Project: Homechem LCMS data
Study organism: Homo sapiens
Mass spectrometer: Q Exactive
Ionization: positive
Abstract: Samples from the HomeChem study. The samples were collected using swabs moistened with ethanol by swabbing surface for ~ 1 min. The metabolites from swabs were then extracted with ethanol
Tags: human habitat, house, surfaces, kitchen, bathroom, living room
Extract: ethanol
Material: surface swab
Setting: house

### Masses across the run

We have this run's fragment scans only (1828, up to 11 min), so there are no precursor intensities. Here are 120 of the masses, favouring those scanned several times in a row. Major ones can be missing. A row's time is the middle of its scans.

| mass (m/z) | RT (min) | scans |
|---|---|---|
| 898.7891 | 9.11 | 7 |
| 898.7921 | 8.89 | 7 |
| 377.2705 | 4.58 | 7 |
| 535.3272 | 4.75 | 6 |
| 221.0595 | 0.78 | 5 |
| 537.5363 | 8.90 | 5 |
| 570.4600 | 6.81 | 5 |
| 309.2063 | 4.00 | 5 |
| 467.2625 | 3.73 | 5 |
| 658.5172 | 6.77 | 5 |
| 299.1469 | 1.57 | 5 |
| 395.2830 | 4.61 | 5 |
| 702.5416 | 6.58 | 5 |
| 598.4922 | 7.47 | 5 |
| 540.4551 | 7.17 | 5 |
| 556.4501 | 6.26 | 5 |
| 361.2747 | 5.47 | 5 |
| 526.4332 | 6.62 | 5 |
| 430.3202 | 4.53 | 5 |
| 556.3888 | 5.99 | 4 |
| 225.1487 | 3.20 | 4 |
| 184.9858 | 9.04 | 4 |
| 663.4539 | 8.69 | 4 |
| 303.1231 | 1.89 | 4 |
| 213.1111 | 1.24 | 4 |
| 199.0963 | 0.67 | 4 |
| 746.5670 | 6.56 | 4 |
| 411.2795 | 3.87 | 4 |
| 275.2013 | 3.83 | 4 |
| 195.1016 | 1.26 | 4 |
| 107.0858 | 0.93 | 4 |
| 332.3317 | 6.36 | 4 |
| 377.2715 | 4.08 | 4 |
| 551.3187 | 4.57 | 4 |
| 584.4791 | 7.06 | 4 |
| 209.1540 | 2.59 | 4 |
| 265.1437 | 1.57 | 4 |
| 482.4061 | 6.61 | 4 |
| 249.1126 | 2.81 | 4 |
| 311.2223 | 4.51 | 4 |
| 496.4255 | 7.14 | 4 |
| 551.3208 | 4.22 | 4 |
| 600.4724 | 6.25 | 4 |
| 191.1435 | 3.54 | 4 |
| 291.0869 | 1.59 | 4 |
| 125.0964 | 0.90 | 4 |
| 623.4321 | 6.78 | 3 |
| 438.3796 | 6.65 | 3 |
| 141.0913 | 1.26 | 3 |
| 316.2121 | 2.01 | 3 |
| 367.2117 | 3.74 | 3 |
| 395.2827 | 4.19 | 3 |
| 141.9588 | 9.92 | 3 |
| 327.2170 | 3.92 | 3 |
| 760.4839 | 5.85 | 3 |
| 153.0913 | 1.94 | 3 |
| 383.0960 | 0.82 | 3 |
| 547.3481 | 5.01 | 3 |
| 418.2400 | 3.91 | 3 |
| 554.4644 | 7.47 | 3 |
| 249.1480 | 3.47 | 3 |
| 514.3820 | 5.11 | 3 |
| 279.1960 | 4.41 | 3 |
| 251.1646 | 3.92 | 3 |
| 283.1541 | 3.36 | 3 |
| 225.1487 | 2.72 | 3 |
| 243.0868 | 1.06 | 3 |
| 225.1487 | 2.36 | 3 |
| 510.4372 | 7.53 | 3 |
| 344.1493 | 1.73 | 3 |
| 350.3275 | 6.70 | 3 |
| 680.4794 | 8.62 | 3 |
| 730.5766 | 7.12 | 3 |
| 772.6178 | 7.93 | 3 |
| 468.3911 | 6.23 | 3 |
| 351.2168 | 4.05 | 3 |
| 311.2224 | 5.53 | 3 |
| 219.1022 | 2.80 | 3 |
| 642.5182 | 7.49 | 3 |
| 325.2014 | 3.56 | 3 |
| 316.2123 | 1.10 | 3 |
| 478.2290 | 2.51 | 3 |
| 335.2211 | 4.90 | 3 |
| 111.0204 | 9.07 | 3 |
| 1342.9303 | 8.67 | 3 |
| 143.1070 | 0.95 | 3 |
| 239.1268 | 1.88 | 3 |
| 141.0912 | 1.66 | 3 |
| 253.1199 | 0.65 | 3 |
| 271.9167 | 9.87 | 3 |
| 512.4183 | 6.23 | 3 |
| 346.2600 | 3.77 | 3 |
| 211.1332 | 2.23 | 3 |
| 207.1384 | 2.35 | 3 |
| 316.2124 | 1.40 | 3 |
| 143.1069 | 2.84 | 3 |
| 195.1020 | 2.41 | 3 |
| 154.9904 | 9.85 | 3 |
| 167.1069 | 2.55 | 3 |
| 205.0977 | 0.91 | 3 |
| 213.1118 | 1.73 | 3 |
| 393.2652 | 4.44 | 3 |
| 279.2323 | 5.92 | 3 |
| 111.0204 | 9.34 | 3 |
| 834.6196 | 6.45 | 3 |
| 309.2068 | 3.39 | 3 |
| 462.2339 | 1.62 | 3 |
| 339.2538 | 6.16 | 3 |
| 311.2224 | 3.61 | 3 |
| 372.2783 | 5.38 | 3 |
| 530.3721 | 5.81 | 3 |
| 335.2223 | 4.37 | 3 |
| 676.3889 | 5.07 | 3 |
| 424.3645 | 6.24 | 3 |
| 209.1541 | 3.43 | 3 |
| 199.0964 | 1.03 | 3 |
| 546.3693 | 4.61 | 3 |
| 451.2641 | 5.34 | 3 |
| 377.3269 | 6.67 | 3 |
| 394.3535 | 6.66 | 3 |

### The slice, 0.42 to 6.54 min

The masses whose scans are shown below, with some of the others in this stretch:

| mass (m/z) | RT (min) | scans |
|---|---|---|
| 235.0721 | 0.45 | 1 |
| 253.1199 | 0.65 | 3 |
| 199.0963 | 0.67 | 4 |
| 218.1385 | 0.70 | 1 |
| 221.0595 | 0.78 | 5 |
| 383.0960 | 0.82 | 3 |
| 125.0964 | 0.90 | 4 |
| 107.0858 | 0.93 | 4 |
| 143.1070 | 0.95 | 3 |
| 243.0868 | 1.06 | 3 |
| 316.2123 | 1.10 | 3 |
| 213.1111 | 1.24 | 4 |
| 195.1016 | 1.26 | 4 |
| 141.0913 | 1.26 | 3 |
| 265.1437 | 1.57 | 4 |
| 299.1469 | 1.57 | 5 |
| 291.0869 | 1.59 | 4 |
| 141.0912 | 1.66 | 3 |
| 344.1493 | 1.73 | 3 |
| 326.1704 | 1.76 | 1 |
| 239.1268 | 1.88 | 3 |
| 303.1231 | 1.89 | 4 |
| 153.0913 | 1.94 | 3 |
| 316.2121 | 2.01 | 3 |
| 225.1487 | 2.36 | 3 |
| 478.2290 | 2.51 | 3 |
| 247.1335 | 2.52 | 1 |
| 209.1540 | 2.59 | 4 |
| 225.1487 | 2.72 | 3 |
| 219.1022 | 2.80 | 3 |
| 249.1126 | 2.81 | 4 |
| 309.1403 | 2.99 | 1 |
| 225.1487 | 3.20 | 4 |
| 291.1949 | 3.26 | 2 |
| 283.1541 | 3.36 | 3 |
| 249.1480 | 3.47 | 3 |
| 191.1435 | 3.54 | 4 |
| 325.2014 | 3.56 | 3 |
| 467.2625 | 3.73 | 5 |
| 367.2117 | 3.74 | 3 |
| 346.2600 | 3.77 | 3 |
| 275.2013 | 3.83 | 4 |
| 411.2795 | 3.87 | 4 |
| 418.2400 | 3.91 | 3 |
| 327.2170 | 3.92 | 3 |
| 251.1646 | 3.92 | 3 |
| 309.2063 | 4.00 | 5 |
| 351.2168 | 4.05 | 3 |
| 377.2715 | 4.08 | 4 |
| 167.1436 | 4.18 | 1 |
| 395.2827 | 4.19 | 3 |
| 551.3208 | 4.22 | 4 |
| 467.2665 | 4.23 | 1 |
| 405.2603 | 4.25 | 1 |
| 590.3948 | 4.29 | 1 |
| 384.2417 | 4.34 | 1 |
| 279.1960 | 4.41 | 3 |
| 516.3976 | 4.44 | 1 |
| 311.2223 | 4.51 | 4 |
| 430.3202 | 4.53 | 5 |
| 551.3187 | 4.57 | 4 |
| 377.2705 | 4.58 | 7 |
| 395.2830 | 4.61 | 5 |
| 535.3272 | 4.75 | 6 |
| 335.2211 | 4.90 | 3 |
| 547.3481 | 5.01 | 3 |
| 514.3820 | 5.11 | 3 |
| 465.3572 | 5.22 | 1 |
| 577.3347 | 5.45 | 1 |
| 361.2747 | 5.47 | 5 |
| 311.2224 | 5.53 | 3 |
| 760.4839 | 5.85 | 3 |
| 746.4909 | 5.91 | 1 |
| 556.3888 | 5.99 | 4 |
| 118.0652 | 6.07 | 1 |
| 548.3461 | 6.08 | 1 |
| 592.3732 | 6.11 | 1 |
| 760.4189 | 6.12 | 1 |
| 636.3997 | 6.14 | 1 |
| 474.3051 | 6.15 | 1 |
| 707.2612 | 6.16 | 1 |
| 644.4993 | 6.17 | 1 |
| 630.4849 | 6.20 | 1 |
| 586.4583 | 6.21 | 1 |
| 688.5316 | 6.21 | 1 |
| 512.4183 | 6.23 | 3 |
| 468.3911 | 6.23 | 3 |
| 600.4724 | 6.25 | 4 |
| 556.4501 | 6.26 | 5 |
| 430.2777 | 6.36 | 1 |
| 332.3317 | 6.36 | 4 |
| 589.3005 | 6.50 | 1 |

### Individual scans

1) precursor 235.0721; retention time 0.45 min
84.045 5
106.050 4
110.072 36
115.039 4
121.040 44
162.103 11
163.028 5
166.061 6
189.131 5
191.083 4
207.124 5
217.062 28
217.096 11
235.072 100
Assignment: Ion formula probably C11H11N2O4+. A better scan would help confirm this.
Fragment ions: 235.072: C11H11N2O4+ precursor; 217.062: C11H9N2O3+ (H2O lost); 191.083: C10H11N2O2+ (CO2 lost); 121.040: C6H5N2O+ (C5H6O3 lost); 115.039: C5H7O3+ (C6H4N2O lost); 84.045: C4H6NO+ (C7H5NO3 lost)

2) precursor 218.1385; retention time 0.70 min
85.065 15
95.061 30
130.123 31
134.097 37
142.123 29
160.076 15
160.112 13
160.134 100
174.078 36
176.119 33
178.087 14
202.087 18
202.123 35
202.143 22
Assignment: Composition C10H20NO4+; not identified further. A better scan would help confirm this.

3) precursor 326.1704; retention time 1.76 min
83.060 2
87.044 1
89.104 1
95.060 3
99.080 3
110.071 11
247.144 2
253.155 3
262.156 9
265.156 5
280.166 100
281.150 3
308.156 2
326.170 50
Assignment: Likely formula C15H23N3O5 ([M+H]+, ion C15H24N3O5+).
Possible structures for C15H23N3O5 [M+H]+ (probability): O=C(O)CCCCCCCC(=O)NC(Cc1cnc[nH]1)C(=O)O (in silico) 20%; something else 80%
Fragment ions: 326.170: C15H24N3O5+ precursor; 280.166: C14H22N3O3+ (CH2O2 lost); 265.156: C14H21N2O3+ (CH3NO2 lost); 262.156: C14H20N3O2+ (CH2O2 + H2O lost); 110.071: C5H8N3+

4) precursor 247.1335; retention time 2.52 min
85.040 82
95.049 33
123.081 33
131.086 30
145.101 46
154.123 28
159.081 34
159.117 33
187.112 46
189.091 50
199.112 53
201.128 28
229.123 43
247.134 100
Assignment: Composition C15H19O3+; not identified further.
Fragment ions: 247.134: C15H19O3+ precursor; 229.123: C15H17O2+ (H2O lost); 201.128: C14H17O+ (CH2O2 lost); 199.112: C14H15O+ (CH4O2 lost); 189.091: C12H13O2+ (C3H6O lost); 187.112: C13H15O+ (C2H4O2 lost); 159.117: C12H15+ (C3H4O3 lost); 159.081: C11H11O+ (C4H8O2 lost); 145.101: C11H13+ (C4H6O3 lost); 131.086: C10H11+ (C5H8O3 lost); 95.049: C6H7O+ (C9H12O2 lost)

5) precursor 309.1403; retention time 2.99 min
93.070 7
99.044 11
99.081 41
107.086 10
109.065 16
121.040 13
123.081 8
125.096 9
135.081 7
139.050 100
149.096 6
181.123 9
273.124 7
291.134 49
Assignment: Low-mass fragments fit 139.050 C6H7N2O2+, 109.065 C7H9O+, 107.086 C8H11+, 99.081 C6H11O+, 99.044 C5H7O2+, 93.070 C7H9+.

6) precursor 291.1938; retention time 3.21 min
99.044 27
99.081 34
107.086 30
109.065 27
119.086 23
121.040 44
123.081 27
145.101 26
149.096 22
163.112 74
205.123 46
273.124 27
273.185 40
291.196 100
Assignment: Low-mass fragments fit 149.096 C10H13O+, 145.101 C11H13+, 119.086 C9H11+, 109.065 C7H9O+, 107.086 C8H11+, 99.081 C6H11O+, 99.044 C5H7O2+.

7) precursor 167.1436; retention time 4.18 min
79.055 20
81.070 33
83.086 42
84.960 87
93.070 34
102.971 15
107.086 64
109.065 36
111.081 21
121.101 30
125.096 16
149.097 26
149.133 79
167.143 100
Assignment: Likely formula C11H18O ([M+H]+, ion C11H19O+). A better scan would help confirm this.
Possible structures for C11H18O [M+H]+ (probability): Nopol, CC1(C)C2CC=C(CCO)C1C2 11%; something else 89%
Fragment ions: 167.143: C11H19O+ precursor; 149.133: C11H17+ (H2O lost); 111.081: C7H11O+ (C4H8 lost); 109.065: C7H9O+ (C4H10 lost); 107.086: C8H11+ (C3H8O lost); 93.070: C7H9+ (C4H10O lost); 83.086: C6H11+ (C5H8O lost); 81.070: C6H9+ (C5H10O lost); 79.055: C6H7+ (C5H12O lost)

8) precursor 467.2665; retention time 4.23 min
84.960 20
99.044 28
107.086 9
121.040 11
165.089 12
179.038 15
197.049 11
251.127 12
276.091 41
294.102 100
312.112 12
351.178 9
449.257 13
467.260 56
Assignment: Neutral losses: H2O to 449.257. Low-mass fragments fit 107.086 C8H11+, 99.044 C5H7O2+.

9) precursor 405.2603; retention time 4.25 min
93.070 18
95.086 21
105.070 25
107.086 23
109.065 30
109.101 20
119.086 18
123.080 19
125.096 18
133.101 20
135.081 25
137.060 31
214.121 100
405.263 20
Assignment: Low-mass fragments fit 135.081 C9H11O+, 133.101 C10H13+, 119.086 C9H11+, 109.101 C8H13+, 109.065 C7H9O+, 107.086 C8H11+, 105.070 C8H9+, 95.086 C7H11+, 93.070 C7H9+.

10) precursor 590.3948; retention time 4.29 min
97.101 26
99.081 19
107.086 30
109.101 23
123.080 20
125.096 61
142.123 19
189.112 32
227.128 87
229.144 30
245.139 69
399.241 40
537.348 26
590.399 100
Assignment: Low-mass fragments fit 142.123 C8H16NO+, 109.101 C8H13+, 107.086 C8H11+, 99.081 C6H11O+, 97.101 C7H13+.

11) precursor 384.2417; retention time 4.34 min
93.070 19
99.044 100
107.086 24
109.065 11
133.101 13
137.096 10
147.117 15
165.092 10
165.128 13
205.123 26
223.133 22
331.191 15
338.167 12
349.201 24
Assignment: Low-mass fragments fit 165.128 C11H17O+, 165.092 C10H13O2+, 147.117 C11H15+, 137.096 C9H13O+, 133.101 C10H13+, 109.065 C7H9O+, 107.086 C8H11+, 99.044 C5H7O2+, 93.070 C7H9+. Candidate ion formulas, none certain: C17H38NO6S+ 0.16.

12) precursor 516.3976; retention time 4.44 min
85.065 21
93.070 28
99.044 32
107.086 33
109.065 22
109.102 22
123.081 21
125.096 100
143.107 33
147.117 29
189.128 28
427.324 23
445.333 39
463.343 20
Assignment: Low-mass fragments fit 147.117 C11H15+, 143.107 C8H15O2+, 109.102 C8H13+, 109.065 C7H9O+, 107.086 C8H11+, 99.044 C5H7O2+, 93.070 C7H9+, 85.065 C5H9O+.

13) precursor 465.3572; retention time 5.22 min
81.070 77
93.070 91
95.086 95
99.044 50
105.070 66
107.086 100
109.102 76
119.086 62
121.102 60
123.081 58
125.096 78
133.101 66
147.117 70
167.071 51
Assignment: Candidate ion formulas, none certain: C28H49O5+ 0.83. If right, neutral C28H48O5, [M+H]+. If C28H49O5+: fragment formulas: 167.071 C9H11O3+, 147.117 C11H15+, 133.101 C10H13+, 119.086 C9H11+, 109.102 C8H13+, 107.086 C8H11+, 105.070 C8H9+, 99.044 C5H7O2+, 95.086 C7H11+, 93.070 C7H9+, 81.070 C6H9+.

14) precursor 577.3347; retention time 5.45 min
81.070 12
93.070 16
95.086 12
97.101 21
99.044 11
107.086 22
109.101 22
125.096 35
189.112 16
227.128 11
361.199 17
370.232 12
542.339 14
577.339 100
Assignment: Ion formula probably C32H49O9+.
Fragment ions: 577.339: C32H49O9+ precursor; 227.128: C12H19O4+; 189.112: C9H17O4+; 109.101: C8H13+; 107.086: C8H11+; 99.044: C5H7O2+; 97.101: C7H13+; 95.086: C7H11+; 93.070: C7H9+; 81.070: C6H9+

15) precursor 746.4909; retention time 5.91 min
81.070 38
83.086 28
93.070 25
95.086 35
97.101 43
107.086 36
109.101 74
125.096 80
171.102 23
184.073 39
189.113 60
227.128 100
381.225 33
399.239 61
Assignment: Low-mass fragments fit 109.101 C8H13+, 107.086 C8H11+, 97.101 C7H13+, 95.086 C7H11+, 93.070 C7H9+, 83.086 C6H11+, 81.070 C6H9+.

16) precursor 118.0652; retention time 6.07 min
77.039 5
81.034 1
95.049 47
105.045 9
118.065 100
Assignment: Ion formula probably C8H8N+.

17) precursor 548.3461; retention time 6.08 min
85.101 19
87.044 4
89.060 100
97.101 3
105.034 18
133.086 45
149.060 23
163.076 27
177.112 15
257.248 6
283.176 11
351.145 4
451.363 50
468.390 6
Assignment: Tentatively CCCCCCCCCCCCOCCOCCOCCOCCOCCOCCOS(=O)(=O)O or a related isomer (C24H50O10S, [M+NH4]+).
Fragment ions: 451.363: C24H51O7+ (H3NO3S lost); 283.176: C12H27O7+; 257.248: C16H33O2+; 177.112: C8H17O4+; 163.076: C10H11O2+; 149.060: C9H9O2+; 133.086: C6H13O3+; 105.034: C7H5O+; 89.060: C4H9O2+; 87.044: C4H7O2+; 85.101: C6H13+

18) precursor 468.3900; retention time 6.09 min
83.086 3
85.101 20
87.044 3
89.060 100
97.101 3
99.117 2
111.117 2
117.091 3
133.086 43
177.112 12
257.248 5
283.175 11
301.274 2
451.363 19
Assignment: Likely formula C24H50O7 ([M+NH4]+, ion C24H54NO7+). Class: Organooxygen compounds.
Possible structures for C24H50O7 [M+NH4]+ (probability): Hexaethylene glycol monododecyl ether, CCCCCCCCCCCCOCCOCCOCCOCCOCCOCCO 38%; CCCCCCCCCCC(C)OCCOCCOCCOCCOCCOCCO (in silico) 5%; something else 57%
Fragment ions: 451.363: C24H51O7+ (NH3 lost); 283.175: C12H27O7+ (C12H27N lost); 257.248: C16H33O2+; 85.101: C6H13+

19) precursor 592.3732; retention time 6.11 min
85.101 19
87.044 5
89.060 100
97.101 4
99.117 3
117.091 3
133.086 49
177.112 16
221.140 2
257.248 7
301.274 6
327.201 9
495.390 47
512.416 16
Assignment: Tentatively CCCCCCCCCCCCOCCOCCOCCOCCOCCOCCOCCOS(=O)(=O)O or a related isomer (C26H54O11S, [M+NH4]+).
Fragment ions: 495.390: C26H55O8+ (H3NO3S lost); 327.201: C14H31O8+; 301.274: C18H37O3+; 257.248: C16H33O2+; 177.112: C8H17O4+; 133.086: C6H13O3+; 97.101: C7H13+; 89.060: C4H9O2+; 87.044: C4H7O2+; 85.101: C6H13+

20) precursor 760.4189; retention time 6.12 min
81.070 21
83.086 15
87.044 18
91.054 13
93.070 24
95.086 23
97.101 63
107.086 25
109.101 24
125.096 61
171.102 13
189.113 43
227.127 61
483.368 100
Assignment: Low-mass fragments fit 171.102 C9H15O3+, 109.101 C8H13+, 107.086 C8H11+, 97.101 C7H13+, 95.086 C7H11+, 93.070 C7H9+, 91.054 C7H7+, 87.044 C4H7O2+, 83.086 C6H11+, 81.070 C6H9+.

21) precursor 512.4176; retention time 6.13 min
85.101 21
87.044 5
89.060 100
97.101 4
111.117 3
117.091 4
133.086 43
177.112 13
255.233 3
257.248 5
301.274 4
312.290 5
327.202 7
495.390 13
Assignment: Likely Dodecylheptaglycol, CCCCCCCCCCCCOCCOCCOCCOCCOCCOCCOCCO or a close isomer (C26H54O8, [M+NH4]+). Class: Organooxygen compounds.
Fragment ions: 495.390: C26H55O8+ (NH3 lost); 327.202: C14H31O8+ (C12H27N lost); 257.248: C16H33O2+; 177.112: C8H17O4+; 133.086: C6H13O3+; 117.091: C6H13O2+; 89.060: C4H9O2+; 87.044: C4H7O2+; 85.101: C6H13+

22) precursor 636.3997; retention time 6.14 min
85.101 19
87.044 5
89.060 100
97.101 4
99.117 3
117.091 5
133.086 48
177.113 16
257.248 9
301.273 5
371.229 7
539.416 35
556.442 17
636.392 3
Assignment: Likely CCCCCCCCCCCCOCCOCCOCCOCCOCCOCCOCCOCCOS(=O)(=O)O or a close isomer (C28H58O12S, [M+NH4]+).
Fragment ions: 539.416: C28H59O9+ (H3NO3S lost); 371.229: C16H35O9+; 301.273: C18H37O3+; 257.248: C16H33O2+; 177.113: C8H17O4+; 133.086: C6H13O3+; 117.091: C6H13O2+; 89.060: C4H9O2+; 87.044: C4H7O2+; 85.101: C6H13+

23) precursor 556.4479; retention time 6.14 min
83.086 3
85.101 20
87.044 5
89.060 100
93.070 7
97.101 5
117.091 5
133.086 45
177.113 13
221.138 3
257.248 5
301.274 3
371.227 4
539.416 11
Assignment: Low-mass fragments fit 133.086 C6H13O3+, 117.091 C6H13O2+, 93.070 C7H9+, 89.060 C4H9O2+, 85.101 C6H13+.

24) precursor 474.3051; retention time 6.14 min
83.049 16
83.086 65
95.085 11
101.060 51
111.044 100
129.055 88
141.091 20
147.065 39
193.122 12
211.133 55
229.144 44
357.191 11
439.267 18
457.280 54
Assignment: Likely formula C24H40O8 ([M+NH4]+, ion C24H44NO8+).
Possible structures for C24H40O8 [M+NH4]+ (probability): O=C1CCCCC(=O)OCCCCCCOC(=O)CCCCC(=O)OCCCCCCO1 (in silico) 13%; something else 87%
Fragment ions: 457.280: C24H41O8+ (NH3 lost); 357.191: C18H29O7+ (C6H15NO lost); 229.144: C12H21O4+; 211.133: C12H19O3+; 193.122: C12H17O2+; 147.065: C6H11O4+; 141.091: C8H13O2+; 129.055: C6H9O3+; 111.044: C6H7O2+; 101.060: C5H9O2+; 95.085: C7H11+; 83.086: C6H11+; 83.049: C5H7O+

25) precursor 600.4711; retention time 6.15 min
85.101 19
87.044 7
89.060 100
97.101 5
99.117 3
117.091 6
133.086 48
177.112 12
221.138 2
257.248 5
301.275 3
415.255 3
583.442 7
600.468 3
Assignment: Tentatively CCCCCCCCCCOCC(C)OCC(C)OCCOCCOCCOCCOCCOCCOCCO or a related isomer (C30H62O10, [M+NH4]+).
Fragment ions: 600.468: C30H66NO10+ precursor; 583.442: C30H63O10+ (NH3 lost); 257.248: C16H33O2+; 177.112: C8H17O4+; 133.086: C6H13O3+; 117.091: C6H13O2+; 97.101: C7H13+; 89.060: C4H9O2+; 87.044: C4H7O2+; 85.101: C6H13+

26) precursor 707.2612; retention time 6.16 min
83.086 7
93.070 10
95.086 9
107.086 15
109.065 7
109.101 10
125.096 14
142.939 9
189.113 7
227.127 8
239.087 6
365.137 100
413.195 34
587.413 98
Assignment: Low-mass fragments fit 109.101 C8H13+, 109.065 C7H9O+, 107.086 C8H11+, 95.086 C7H11+, 93.070 C7H9+, 83.086 C6H11+.

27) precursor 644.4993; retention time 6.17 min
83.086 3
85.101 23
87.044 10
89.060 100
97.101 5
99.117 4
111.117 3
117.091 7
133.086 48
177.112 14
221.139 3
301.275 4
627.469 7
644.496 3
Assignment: Tentatively CCCCCCCCCCCCOCCOCCOCCOCCOCCOCCOCCOCCOCCOCCO or a related isomer (C32H66O11, [M+NH4]+).
Fragment ions: 644.496: C32H70NO11+ precursor; 627.469: C32H67O11+ (NH3 lost); 177.112: C8H17O4+; 133.086: C6H13O3+; 117.091: C6H13O2+; 99.117: C7H15+; 97.101: C7H13+; 89.060: C4H9O2+; 87.044: C4H7O2+; 85.101: C6H13+

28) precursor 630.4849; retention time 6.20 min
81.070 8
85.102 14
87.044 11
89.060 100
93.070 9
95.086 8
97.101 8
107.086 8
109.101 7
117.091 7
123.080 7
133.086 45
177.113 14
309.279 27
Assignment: Low-mass fragments fit 133.086 C6H13O3+, 117.091 C6H13O2+, 109.101 C8H13+, 107.086 C8H11+, 97.101 C7H13+, 95.086 C7H11+, 93.070 C7H9+, 89.060 C4H9O2+, 87.044 C4H7O2+, 85.102 C6H13+, 81.070 C6H9+.

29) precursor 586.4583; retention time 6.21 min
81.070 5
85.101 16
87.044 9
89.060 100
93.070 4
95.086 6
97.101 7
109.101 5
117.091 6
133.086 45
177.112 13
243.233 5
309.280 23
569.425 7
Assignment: Low-mass fragments fit 133.086 C6H13O3+, 117.091 C6H13O2+, 97.101 C7H13+, 95.086 C7H11+, 89.060 C4H9O2+, 87.044 C4H7O2+, 85.101 C6H13+.

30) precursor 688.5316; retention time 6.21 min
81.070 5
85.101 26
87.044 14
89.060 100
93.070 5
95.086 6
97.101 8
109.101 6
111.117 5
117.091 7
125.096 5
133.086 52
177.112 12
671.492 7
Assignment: Low-mass fragments fit 133.086 C6H13O3+, 111.117 C8H15+, 109.101 C8H13+, 97.101 C7H13+, 95.086 C7H11+, 93.070 C7H9+, 89.060 C4H9O2+, 87.044 C4H7O2+, 85.101 C6H13+.

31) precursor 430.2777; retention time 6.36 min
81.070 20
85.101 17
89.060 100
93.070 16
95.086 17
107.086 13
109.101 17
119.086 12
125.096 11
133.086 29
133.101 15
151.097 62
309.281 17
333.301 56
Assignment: Low-mass fragments fit 151.097 C6H15O4+, 133.101 C10H13+, 133.086 C6H13O3+, 119.086 C9H11+, 109.101 C8H13+, 107.086 C8H11+, 95.086 C7H11+, 93.070 C7H9+, 89.060 C4H9O2+, 85.101 C6H13+, 81.070 C6H9+.

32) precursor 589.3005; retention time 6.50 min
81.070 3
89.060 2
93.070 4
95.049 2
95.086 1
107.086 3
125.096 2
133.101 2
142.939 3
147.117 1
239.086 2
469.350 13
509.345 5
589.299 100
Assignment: Neutral losses: SO3 to 509.345. Low-mass fragments fit 147.117 C11H15+, 133.101 C10H13+, 107.086 C8H11+, 95.086 C7H11+, 95.049 C6H7O+, 93.070 C7H9+, 89.060 C4H9O2+, 81.070 C6H9+.

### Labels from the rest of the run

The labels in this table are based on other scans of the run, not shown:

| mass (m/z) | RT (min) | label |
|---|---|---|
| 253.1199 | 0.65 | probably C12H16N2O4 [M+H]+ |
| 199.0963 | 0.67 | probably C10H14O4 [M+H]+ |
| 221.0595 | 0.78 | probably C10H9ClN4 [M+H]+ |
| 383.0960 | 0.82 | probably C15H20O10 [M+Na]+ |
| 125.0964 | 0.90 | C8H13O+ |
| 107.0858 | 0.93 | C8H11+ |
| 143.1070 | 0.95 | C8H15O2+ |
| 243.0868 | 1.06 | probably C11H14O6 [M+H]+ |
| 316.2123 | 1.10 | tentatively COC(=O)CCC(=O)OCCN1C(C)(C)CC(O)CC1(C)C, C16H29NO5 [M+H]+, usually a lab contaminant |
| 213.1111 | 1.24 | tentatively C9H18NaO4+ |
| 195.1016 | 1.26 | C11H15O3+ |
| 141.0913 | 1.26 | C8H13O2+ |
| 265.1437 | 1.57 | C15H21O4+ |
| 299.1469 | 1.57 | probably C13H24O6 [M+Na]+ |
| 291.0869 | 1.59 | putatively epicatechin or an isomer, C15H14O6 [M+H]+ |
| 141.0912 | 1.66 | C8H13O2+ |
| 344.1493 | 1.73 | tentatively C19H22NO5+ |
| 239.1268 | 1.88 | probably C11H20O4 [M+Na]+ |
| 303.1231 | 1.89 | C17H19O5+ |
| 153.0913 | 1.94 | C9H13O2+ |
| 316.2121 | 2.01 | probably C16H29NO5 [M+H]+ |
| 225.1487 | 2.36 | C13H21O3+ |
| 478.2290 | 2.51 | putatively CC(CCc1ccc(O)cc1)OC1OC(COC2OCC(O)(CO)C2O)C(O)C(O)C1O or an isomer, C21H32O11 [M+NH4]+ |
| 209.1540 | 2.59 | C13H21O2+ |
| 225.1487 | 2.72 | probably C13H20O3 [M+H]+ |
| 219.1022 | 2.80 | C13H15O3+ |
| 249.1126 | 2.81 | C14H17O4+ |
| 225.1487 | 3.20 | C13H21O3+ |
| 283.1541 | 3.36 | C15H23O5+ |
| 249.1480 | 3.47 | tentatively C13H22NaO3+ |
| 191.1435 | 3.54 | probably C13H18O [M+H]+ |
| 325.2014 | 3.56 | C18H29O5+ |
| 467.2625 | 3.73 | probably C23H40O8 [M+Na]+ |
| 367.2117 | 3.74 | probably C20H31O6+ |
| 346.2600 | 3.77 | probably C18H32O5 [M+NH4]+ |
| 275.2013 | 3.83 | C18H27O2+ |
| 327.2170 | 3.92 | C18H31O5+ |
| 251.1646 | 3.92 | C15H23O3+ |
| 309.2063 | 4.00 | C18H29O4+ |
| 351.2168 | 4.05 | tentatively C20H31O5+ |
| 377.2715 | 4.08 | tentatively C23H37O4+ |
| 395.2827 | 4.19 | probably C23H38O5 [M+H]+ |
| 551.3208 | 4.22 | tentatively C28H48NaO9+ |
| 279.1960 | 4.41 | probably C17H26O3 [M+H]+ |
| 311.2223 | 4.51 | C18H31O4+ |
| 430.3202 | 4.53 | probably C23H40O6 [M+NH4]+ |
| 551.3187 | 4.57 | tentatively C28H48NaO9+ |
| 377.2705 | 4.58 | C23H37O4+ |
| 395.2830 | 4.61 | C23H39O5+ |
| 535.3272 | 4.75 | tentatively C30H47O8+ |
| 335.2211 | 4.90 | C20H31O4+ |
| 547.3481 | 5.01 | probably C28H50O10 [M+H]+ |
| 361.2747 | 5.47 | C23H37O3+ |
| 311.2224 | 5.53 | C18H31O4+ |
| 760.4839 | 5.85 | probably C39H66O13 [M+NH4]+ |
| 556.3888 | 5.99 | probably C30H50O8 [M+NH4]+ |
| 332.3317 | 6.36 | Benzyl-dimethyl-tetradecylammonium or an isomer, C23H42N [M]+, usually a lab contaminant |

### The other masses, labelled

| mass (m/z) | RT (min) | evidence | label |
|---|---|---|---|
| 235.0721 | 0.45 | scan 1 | tentatively C11H11N2O4+ |
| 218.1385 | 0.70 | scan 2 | probably C10H20NO4+ |
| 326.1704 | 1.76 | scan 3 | probably C15H23N3O5 [M+H]+ |
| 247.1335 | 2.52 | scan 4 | C15H19O3+ |
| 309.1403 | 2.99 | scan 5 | unknown |
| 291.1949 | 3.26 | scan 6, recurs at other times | unknown (perhaps background, or a peak's tail) |
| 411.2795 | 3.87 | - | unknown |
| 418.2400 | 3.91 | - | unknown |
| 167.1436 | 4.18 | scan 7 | probably C11H18O [M+H]+ |
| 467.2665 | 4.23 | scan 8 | unknown |
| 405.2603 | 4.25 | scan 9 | unknown |
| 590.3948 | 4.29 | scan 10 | unknown |
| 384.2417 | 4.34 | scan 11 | unknown |
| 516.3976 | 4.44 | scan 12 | unknown |
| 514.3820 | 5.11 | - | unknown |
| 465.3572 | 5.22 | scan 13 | unknown |
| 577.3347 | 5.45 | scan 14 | tentatively C32H49O9+ |
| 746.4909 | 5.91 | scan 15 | unknown |
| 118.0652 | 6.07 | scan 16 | tentatively C8H8N+ |
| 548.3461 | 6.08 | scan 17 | tentatively CCCCCCCCCCCCOCCOCCOCCOCCOCCOCCOS(=O)(=O)O or an isomer, C24H50O10S [M+NH4]+, usually a lab contaminant |
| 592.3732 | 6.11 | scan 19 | tentatively CCCCCCCCCCCCOCCOCCOCCOCCOCCOCCOCCOS(=O)(=O)O or an isomer, C26H54O11S [M+NH4]+, usually a lab contaminant |
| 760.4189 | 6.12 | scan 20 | unknown |
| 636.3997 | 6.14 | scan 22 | likely CCCCCCCCCCCCOCCOCCOCCOCCOCCOCCOCCOCCOS(=O)(=O)O or an isomer, C28H58O12S [M+NH4]+, usually a lab contaminant |
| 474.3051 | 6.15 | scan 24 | probably C24H40O8 [M+NH4]+ |
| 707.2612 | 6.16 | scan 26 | unknown |
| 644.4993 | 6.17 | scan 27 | tentatively CCCCCCCCCCCCOCCOCCOCCOCCOCCOCCOCCOCCOCCOCCO or an isomer, C32H66O11 [M+NH4]+, usually a lab contaminant |
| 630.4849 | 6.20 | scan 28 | unknown |
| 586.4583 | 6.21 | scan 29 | unknown |
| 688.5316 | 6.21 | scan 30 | unknown |
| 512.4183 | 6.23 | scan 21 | likely Dodecylheptaglycol or an isomer, C26H54O8 [M+NH4]+, usually a lab contaminant |
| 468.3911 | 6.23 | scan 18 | probably C24H50O7 [M+NH4]+, in a PEG-type series, so probably a contaminant |
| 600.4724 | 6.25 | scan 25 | tentatively CCCCCCCCCCOCC(C)OCC(C)OCCOCCOCCOCCOCCOCCOCCO or an isomer, C30H62O10 [M+NH4]+, usually a lab contaminant |
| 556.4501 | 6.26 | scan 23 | unknown |
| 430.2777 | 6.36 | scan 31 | unknown |
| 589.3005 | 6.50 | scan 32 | unknown |